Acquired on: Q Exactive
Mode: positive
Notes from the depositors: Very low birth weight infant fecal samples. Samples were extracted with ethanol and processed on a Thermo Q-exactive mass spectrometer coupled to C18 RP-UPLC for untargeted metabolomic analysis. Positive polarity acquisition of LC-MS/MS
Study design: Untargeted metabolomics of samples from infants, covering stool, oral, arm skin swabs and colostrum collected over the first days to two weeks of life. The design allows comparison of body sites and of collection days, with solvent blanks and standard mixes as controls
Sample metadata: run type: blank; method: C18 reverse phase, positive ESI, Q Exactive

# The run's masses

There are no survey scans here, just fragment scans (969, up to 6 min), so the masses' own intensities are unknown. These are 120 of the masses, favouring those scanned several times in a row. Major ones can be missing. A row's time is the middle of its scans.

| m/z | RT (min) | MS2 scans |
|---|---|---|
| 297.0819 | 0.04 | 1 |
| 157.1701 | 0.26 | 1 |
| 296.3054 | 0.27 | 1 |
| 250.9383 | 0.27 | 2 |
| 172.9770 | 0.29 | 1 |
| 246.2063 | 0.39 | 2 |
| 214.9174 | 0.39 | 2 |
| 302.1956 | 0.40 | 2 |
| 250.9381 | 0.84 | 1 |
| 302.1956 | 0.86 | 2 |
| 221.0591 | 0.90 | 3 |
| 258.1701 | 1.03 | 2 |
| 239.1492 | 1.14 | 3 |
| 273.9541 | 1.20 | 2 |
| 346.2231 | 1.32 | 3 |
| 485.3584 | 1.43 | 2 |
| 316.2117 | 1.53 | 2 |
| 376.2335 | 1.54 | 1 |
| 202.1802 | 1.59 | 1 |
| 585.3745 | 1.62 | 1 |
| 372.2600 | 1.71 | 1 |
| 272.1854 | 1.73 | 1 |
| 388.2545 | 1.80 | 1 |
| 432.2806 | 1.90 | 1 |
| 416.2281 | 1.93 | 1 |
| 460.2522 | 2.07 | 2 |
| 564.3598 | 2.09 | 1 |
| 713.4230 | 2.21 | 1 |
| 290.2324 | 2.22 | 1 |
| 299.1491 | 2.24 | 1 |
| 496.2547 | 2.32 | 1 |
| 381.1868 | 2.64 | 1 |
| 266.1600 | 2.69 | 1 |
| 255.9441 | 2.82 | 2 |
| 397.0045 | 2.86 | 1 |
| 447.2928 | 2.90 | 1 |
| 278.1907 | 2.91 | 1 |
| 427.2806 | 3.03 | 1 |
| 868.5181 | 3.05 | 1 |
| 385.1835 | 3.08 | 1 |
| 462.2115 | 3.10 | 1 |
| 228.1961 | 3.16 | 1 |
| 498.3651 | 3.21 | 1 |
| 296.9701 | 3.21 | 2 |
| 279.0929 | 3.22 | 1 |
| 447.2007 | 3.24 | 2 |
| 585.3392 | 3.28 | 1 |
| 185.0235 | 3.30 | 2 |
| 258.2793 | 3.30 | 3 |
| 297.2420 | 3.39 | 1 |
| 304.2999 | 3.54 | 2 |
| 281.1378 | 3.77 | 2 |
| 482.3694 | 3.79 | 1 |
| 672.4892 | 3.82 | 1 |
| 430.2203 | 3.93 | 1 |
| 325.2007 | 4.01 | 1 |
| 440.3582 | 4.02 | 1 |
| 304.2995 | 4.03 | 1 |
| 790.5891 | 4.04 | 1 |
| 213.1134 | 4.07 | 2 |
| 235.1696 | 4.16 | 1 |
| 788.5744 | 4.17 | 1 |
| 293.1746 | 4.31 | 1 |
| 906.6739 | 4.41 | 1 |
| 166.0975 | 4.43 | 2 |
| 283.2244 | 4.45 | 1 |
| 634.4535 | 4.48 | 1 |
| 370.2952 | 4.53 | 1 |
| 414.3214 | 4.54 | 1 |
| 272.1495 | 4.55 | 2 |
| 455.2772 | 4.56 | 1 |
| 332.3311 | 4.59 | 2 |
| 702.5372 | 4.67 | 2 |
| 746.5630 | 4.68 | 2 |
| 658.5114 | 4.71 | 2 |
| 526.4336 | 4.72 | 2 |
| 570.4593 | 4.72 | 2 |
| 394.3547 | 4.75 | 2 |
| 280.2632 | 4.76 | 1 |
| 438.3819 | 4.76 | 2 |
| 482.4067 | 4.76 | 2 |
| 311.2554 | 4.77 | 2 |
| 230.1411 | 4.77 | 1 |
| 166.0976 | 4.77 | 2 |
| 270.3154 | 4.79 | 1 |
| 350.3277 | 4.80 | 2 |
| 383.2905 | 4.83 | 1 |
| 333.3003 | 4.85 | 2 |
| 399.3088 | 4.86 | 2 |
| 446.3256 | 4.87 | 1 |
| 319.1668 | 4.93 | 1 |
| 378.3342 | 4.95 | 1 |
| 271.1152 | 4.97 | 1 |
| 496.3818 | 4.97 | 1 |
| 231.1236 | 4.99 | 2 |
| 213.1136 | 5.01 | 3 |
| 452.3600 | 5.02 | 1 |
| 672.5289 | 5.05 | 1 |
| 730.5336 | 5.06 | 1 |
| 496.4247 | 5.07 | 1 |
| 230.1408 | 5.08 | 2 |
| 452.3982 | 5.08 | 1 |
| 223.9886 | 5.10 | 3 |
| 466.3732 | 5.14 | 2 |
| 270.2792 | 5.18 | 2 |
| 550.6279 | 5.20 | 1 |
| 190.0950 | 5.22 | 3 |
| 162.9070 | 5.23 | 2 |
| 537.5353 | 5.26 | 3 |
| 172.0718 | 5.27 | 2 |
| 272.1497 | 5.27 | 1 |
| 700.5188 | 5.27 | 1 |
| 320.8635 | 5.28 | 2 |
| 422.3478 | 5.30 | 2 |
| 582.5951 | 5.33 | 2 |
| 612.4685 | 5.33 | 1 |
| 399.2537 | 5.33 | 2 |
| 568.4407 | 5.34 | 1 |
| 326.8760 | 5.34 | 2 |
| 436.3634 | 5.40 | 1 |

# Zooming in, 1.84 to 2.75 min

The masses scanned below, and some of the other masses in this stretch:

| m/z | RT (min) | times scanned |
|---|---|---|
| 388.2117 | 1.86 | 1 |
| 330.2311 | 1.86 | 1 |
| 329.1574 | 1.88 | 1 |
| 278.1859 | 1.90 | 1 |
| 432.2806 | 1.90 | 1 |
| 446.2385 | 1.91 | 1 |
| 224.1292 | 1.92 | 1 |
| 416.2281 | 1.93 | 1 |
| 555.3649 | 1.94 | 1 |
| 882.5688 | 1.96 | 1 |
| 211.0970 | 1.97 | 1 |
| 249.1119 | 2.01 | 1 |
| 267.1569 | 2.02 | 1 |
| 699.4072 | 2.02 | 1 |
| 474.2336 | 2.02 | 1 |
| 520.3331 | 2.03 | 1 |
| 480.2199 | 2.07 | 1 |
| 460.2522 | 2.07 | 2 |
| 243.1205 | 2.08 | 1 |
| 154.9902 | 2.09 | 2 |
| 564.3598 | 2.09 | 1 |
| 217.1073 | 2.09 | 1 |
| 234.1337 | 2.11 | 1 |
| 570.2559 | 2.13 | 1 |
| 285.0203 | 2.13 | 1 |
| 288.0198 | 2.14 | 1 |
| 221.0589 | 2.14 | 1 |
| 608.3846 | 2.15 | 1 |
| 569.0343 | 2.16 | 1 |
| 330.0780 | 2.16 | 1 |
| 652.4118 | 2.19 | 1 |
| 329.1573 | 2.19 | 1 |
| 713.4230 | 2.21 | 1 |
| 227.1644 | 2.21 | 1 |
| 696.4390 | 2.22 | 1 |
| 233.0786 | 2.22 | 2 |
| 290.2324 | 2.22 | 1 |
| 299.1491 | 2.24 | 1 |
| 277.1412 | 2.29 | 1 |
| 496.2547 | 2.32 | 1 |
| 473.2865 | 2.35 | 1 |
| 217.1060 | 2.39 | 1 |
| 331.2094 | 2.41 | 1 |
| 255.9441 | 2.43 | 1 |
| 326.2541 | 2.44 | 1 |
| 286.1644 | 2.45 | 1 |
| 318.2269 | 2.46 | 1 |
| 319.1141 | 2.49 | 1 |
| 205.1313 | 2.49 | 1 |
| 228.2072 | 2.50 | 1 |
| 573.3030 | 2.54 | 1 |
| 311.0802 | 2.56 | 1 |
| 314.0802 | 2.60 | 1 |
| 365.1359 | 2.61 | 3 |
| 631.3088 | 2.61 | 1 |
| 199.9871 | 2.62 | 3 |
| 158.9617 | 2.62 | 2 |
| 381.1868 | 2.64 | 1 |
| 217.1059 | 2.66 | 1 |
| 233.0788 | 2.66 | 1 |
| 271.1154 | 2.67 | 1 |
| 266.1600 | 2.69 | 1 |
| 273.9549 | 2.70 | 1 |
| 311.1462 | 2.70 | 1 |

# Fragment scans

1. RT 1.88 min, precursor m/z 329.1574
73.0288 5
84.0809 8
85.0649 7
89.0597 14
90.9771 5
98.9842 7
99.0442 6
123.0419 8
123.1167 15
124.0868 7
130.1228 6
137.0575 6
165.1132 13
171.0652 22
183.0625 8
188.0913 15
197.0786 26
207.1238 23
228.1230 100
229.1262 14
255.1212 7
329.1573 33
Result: Low-mass fragments fit 130.1228 C7H16NO+, 124.0868 C6H10N3+, 123.1167 C9H15+, 99.0442 C5H7O2+, 89.0597 C4H9O2+, 85.0649 C5H9O+, 84.0809 C5H10N+, 73.0288 C3H5O2+. Ranked ion formulas (unconfirmed): C12H21N6O5+, score 0.21. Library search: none.

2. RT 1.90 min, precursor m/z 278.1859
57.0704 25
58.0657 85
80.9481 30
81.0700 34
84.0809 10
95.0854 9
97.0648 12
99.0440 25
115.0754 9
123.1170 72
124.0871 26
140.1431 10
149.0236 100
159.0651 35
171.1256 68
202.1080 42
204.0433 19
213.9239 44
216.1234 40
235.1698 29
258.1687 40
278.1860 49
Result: Low-mass fragments fit 140.1431 C9H18N+, 123.1170 C9H15+, 95.0854 C7H11+, 84.0809 C5H10N+, 81.0700 C6H9+, 58.0657 C3H8N+, 57.0704 C4H9+. No confident formula. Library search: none.

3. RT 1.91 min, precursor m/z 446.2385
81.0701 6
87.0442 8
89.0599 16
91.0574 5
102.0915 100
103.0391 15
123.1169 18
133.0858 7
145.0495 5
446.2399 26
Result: Ranked ion formulas (unconfirmed): C21H36NO9+, score 0.76. Under C21H36NO9+: assigned product ions: 145.0495 C6H9O4+, 133.0858 C6H13O3+, 123.1169 C9H15+, 103.0391 C4H7O3+, 89.0599 C4H9O2+, 87.0442 C4H7O2+, 81.0701 C6H9+. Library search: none.

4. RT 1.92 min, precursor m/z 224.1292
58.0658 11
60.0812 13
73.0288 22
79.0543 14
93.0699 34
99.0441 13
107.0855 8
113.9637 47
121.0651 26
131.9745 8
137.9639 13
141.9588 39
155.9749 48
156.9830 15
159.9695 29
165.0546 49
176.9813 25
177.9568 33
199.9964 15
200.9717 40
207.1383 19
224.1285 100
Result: Best ion formula, uncertain: C12H18NO3+. This scan alone may not settle the call. Some main peaks are unassigned, so the spectrum may be mixed.

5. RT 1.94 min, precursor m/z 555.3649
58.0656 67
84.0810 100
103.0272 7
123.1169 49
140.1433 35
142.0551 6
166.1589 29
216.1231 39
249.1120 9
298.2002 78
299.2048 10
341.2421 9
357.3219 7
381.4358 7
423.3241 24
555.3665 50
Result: C29H51N2O8+; most likely C29H50N2O8 as [M+H]+. No structure assigned. (p = 0.88).
Peak formulas, by exact mass: 58.0656 C3H8N+ | 84.0810 C5H10N+ | 123.1169 C9H15+ | 140.1433 C9H18N+ | 166.1589 C11H20N+ | 216.1231 C10H18NO4+ | 249.1120 C14H17O4+ | 298.2002 C16H28NO4+ | 341.2421 C18H33N2O4+ | 423.3241 C24H43N2O4+ | 555.3665 C29H51N2O8+ precursor

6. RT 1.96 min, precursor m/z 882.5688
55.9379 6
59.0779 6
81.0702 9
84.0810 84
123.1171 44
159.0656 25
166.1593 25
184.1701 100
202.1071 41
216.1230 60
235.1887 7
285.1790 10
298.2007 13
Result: Low-mass fragments fit 166.1593 C11H20N+, 123.1171 C9H15+, 84.0810 C5H10N+, 81.0702 C6H9+. No confident formula. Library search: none.

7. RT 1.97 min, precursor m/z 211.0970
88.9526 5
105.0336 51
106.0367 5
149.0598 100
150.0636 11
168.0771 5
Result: Tentatively 2-(2-Hydroxyethoxy)ethyl benzoate, O=C(OCCOCCO)c1ccccc1 (C11H14O4, [M+H]+). (p = 0.61). Likely class: Benzene and substituted derivatives.
Peak formulas, by exact mass: 105.0336 C7H5O+ | 149.0598 C9H9O2+ (C2H6O2 lost)
Chance of each structure for C11H14O4 [M+H]+: 2-(2-Hydroxyethoxy)ethyl benzoate, O=C(OCCOCCO)c1ccccc1 (61%) | something else (39%)

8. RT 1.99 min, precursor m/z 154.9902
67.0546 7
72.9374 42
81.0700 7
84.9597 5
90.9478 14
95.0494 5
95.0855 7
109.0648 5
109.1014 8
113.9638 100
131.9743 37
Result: Likely inorganic or metal-containing ion. (p = 0.80)

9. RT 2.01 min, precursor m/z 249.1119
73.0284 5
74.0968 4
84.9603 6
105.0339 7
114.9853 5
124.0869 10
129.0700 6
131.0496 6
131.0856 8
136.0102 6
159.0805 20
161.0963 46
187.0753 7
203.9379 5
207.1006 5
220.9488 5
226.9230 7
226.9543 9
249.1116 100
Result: Best ion formula, uncertain: C14H17O4+. (p = 0.84).
Peak formulas, by exact mass: 73.0284 C3H5O2+ | 105.0339 C7H5O+ | 129.0700 C10H9+ | 131.0496 C9H7O+ | 131.0856 C10H11+ | 159.0805 C11H11O+ (C3H6O3 lost) | 161.0963 C11H13O+ (C3H4O3 lost) | 187.0753 C12H11O2+ (C2H6O2 lost) | 207.1006 C12H15O3+ (C2H2O lost) | 249.1116 C14H17O4+ precursor
Chance of each structure for C14H16O4 [M+H]+: COC(=O)C1(C)CCc2cc(OC)ccc2C1=O (35%) | COC(=O)C1(C)CCc2ccc(OC)cc2C1=O (5%) | something else (60%)

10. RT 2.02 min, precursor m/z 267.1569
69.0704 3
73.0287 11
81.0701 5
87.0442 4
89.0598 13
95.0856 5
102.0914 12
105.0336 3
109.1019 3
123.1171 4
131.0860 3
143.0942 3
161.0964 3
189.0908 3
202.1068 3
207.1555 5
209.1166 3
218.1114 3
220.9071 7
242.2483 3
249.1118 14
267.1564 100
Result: Best ion formula, uncertain: C13H24NaO4+.

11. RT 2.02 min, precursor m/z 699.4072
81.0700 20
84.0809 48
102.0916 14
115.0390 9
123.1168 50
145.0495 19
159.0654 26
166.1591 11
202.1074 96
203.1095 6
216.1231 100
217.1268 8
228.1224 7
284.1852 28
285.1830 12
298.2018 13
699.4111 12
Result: Low-mass fragments fit 166.1591 C11H20N+, 123.1168 C9H15+, 115.0390 C5H7O3+, 102.0916 C5H12NO+, 84.0809 C5H10N+, 81.0700 C6H9+. No confident formula. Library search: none.

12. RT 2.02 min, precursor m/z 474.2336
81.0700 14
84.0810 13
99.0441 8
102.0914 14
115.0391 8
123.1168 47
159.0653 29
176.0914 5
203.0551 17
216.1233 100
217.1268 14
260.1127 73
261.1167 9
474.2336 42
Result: Best ion formula, uncertain: C22H36NO10+. (p = 0.70).
Peak formulas, by exact mass: 81.0700 C6H9+ | 84.0810 C5H10N+ | 99.0441 C5H7O2+ | 102.0914 C5H12NO+ | 115.0391 C5H7O3+ | 123.1168 C9H15+ | 159.0653 C7H11O4+ | 176.0914 C7H14NO4+ | 203.0551 C8H11O6+ | 216.1233 C10H18NO4+ | 260.1127 C11H18NO6+ | 474.2336 C22H36NO10+ precursor

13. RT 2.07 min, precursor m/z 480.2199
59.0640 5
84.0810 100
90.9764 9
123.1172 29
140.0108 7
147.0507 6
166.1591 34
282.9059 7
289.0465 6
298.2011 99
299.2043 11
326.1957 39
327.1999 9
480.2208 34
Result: Low-mass fragments fit 166.1591 C11H20N+, 123.1172 C9H15+, 84.0810 C5H10N+. No confident formula. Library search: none.

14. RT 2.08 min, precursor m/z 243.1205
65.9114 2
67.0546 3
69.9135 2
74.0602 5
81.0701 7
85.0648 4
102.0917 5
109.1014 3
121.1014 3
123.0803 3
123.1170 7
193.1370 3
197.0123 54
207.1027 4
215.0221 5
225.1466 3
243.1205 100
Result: Low-mass fragments fit 102.0917 C5H12NO+, 81.0701 C6H9+, 74.0602 C3H8NO+, 67.0546 C5H7+. No confident formula. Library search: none.

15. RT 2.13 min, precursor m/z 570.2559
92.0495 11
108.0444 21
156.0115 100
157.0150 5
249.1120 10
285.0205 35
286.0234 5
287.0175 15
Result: Best ion formula, uncertain: C27H40NO12+. This scan alone may not settle the call. Some main peaks are unassigned, so the spectrum may be mixed.

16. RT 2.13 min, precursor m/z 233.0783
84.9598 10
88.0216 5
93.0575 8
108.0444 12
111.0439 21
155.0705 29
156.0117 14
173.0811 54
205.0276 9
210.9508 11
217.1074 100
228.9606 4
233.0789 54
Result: Likely inorganic or metal-containing ion. This scan alone may not settle the call. (p = 0.78)

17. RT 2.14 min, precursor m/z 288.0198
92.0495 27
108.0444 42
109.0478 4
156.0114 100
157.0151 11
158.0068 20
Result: Tentatively Cc1onc(NS(=O)(=O)c2ccc(N)cc2)c1Cl (C10H10ClN3O3S, [M+H]+). (p = 0.67).
Peak formulas, by exact mass: 92.0495 C6H6N+ | 108.0444 C6H6NO+ | 156.0114 C6H6NO2S+
Chance of each structure for C10H10ClN3O3S [M+H]+: Cc1onc(NS(=O)(=O)c2ccc(N)cc2)c1Cl (67%) | something else (33%)

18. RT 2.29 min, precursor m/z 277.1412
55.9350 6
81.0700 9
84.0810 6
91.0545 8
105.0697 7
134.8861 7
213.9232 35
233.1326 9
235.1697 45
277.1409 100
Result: Low-mass fragments fit 105.0697 C8H9+, 91.0545 C7H7+, 84.0810 C5H10N+, 81.0700 C6H9+. No confident formula. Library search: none.

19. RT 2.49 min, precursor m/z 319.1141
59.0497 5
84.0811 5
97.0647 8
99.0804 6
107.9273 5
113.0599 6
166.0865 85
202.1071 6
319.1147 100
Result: Ranked ion formulas (unconfirmed): C12H19N2O8+, score 0.76. If right, neutral C12H18N2O8, [M+H]+. Under C12H19N2O8+: peaks explained: 202.1071 C9H16NO4+, 166.0865 C9H12NO2+, 113.0599 C6H9O2+, 99.0804 C6H11O+, 97.0647 C6H9O+, 84.0811 C5H10N+, 59.0497 C3H7O+. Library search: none.

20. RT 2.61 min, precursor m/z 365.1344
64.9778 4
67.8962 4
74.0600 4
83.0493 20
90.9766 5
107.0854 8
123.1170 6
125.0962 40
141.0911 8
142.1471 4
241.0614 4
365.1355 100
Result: Best ion formula, uncertain: C20H22NaO5+. This scan alone may not settle the call. (p = 0.65).
Peak formulas, by exact mass: 83.0493 C5H7O+ | 107.0854 C8H11+ | 123.1170 C9H15+ | 125.0962 C8H13O+ | 141.0911 C8H13O2+ | 365.1355 C20H22NaO5+ precursor

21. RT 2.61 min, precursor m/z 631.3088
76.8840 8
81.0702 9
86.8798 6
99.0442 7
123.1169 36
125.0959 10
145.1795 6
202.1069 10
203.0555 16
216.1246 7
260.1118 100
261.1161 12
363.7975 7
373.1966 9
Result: Low-mass fragments fit 123.1169 C9H15+, 99.0442 C5H7O2+, 81.0702 C6H9+. No confident formula. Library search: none.

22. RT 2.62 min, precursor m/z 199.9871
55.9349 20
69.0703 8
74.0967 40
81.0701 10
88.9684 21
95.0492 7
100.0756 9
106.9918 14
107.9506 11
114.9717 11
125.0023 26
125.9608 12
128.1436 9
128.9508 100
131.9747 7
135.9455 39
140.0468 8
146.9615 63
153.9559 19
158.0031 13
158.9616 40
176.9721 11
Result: Likely inorganic or metal-containing ion. (p = 0.80)

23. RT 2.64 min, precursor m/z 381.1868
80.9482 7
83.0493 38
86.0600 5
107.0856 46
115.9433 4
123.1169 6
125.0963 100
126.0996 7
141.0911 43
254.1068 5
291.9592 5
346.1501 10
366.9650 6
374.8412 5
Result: Losses from the precursor: H2O + NH3 to 346.1501. Ranked ion formulas (unconfirmed): C15H29N2O9+, score 0.54. Under C15H29N2O9+: assigned product ions: 346.1501 C15H24NO8+, 141.0911 C8H13O2+, 125.0963 C8H13O+, 123.1169 C9H15+, 107.0856 C8H11+, 86.0600 C4H8NO+, 83.0493 C5H7O+. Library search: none.

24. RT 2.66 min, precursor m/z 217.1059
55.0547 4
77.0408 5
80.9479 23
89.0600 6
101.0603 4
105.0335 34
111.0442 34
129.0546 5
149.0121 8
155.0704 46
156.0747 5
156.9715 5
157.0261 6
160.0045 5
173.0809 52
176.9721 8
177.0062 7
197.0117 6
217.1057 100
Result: Best ion formula, uncertain: C10H17O5+. This spectrum alone may not be enough to confirm it. (p = 0.78).
Peak formulas, by exact mass: 55.0547 C4H7+ | 89.0600 C4H9O2+ | 101.0603 C5H9O2+ | 105.0335 C7H5O+ | 111.0442 C6H7O2+ | 129.0546 C6H9O3+ (C4H8O2 lost) | 155.0704 C8H11O3+ (C2H6O2 lost) | 173.0809 C8H13O4+ (C2H4O lost) | 217.1057 C10H17O5+ precursor
Chance of each structure: Lactone G (AA-DEG), O=C1CCCCC(=O)OCCOCCO1 as [M+H]+ (13%) | bis(2-hydroxyethyl) hexanedioate, O=C(CCCCC(=O)OCCO)OCCO as [M+H-H2O]+ (13%) | 6-[2-(2-hydroxyethoxy)ethoxy]-6-oxohexanoic acid, O=C(O)CCCCC(=O)OCCOCCO as [M+H-H2O]+ (6%) | something else (68%)

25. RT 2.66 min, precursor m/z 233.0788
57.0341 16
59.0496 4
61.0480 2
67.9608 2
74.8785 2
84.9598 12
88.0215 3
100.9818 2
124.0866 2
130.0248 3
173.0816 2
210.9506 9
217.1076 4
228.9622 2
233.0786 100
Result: Likely inorganic or metal-containing ion. This scan alone may not settle the call. (p = 0.78)

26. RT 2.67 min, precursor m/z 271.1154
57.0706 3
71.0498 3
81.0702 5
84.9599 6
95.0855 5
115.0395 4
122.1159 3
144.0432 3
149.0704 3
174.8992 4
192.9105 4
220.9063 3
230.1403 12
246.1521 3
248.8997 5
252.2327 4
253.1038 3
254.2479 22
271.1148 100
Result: The ion is C11H20NaO6+. This ion alone may not settle the call.

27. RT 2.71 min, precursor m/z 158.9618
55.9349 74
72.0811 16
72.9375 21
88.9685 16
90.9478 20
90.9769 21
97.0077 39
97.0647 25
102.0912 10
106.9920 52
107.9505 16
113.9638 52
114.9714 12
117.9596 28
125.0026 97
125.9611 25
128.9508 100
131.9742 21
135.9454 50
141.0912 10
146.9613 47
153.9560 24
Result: Likely salt cluster ion. (p = 0.80)

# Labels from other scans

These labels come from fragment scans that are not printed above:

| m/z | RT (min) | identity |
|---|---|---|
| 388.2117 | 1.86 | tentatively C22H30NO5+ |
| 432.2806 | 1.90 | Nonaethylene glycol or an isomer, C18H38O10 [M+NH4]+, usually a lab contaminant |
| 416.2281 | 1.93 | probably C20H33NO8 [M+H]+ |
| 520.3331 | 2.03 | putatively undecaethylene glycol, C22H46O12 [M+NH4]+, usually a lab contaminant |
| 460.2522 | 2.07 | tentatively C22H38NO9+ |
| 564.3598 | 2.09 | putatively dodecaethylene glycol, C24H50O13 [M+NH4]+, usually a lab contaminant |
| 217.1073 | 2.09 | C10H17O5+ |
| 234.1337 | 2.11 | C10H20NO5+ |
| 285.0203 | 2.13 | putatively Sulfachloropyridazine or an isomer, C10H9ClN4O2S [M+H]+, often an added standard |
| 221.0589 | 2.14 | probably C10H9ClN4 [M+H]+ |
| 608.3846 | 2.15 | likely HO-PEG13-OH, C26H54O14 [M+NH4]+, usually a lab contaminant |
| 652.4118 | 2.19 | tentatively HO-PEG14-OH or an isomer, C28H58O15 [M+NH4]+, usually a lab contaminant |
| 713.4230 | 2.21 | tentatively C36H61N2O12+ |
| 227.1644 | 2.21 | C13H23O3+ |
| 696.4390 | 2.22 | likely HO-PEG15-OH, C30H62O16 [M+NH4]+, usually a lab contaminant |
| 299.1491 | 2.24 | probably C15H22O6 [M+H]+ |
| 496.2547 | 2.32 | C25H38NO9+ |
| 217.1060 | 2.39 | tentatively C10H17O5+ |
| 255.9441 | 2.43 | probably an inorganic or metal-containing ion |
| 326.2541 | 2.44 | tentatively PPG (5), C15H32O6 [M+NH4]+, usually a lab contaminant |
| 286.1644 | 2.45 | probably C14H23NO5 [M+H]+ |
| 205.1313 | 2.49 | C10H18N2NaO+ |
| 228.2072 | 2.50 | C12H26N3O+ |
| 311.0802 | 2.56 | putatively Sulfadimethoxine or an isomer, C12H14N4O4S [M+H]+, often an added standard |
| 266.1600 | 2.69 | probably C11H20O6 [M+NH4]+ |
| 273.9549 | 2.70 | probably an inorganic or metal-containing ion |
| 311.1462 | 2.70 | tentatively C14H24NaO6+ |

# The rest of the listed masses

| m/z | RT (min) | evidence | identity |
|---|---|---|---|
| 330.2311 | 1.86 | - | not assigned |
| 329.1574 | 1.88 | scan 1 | not assigned |
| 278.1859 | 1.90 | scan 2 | not assigned |
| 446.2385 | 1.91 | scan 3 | not assigned |
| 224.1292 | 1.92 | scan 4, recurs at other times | tentatively C12H18NO3+ (the spectrum may be mixed) (perhaps background, or a peak's tail) |
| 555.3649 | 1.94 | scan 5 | probably C29H50N2O8 [M+H]+ |
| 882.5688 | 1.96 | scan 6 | not assigned |
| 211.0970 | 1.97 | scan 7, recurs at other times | tentatively 2-(2-Hydroxyethoxy)ethyl benzoate, C11H14O4 [M+H]+, usually a lab contaminant (perhaps background, or a peak's tail) |
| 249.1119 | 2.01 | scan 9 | tentatively C14H17O4+ |
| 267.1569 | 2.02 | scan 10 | tentatively C13H24NaO4+ |
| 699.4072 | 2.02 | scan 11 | not assigned |
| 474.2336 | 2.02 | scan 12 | tentatively C22H36NO10+ |
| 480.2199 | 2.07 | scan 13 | not assigned |
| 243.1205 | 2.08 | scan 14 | not assigned |
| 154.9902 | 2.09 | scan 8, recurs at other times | probably an inorganic or metal-containing ion (perhaps background, or a peak's tail) |
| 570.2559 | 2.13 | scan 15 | tentatively C27H40NO12+ (the spectrum may be mixed) |
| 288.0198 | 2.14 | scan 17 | tentatively Cc1onc(NS(=O)(=O)c2ccc(N)cc2)c1Cl, C10H10ClN3O3S [M+H]+, often an added standard |
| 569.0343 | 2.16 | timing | probably [2M+H]+ of the molecule that gives 285.0203 (putatively Sulfachloropyridazine or an isomer), often an added standard |
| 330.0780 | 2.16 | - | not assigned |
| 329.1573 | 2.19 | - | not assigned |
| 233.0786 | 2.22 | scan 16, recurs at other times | probably an inorganic or metal-containing ion (perhaps background, or a peak's tail) |
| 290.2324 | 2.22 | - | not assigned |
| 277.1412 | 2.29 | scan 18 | not assigned |
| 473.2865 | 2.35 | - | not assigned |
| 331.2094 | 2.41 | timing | probably [M+Na]+ of the molecule that gives 326.2541 (tentatively PPG (5)), usually a lab contaminant |
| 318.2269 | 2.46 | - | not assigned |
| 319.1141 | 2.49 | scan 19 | not assigned |
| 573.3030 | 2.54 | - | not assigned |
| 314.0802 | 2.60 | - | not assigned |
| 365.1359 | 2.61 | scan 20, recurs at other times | tentatively C20H22NaO5+ (perhaps background, or a peak's tail) |
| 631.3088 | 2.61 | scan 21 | not assigned |
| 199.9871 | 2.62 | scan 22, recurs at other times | probably an inorganic or metal-containing ion (perhaps background, or a peak's tail) |
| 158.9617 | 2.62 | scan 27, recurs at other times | probably a salt cluster ion (perhaps background, or a peak's tail) |
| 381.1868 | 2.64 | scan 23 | not assigned |
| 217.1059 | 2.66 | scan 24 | tentatively C10H17O5+ |
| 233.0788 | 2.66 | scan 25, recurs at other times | probably an inorganic or metal-containing ion (perhaps background, or a peak's tail) |
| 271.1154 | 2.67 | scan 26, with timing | probably [M+Na]+ of the molecule that gives 266.1600 (C11H20O6) |

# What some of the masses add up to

- At 2.13 min, 2 masses probably come from one molecule, putatively Sulfachloropyridazine or an isomer (C10H9ClN4O2S), often an added standard: 285.0203 [M+H]+ and 569.0343 [2M+H]+.
- At 2.44 min, 2 masses probably come from one molecule, tentatively PPG (5) (C15H32O6), usually a lab contaminant: 326.2541 [M+NH4]+ and 331.2094 [M+Na]+.
- At 2.69 min, 2 masses probably come from one molecule, C11H20O6: 266.1600 [M+NH4]+ and 271.1154 [M+Na]+.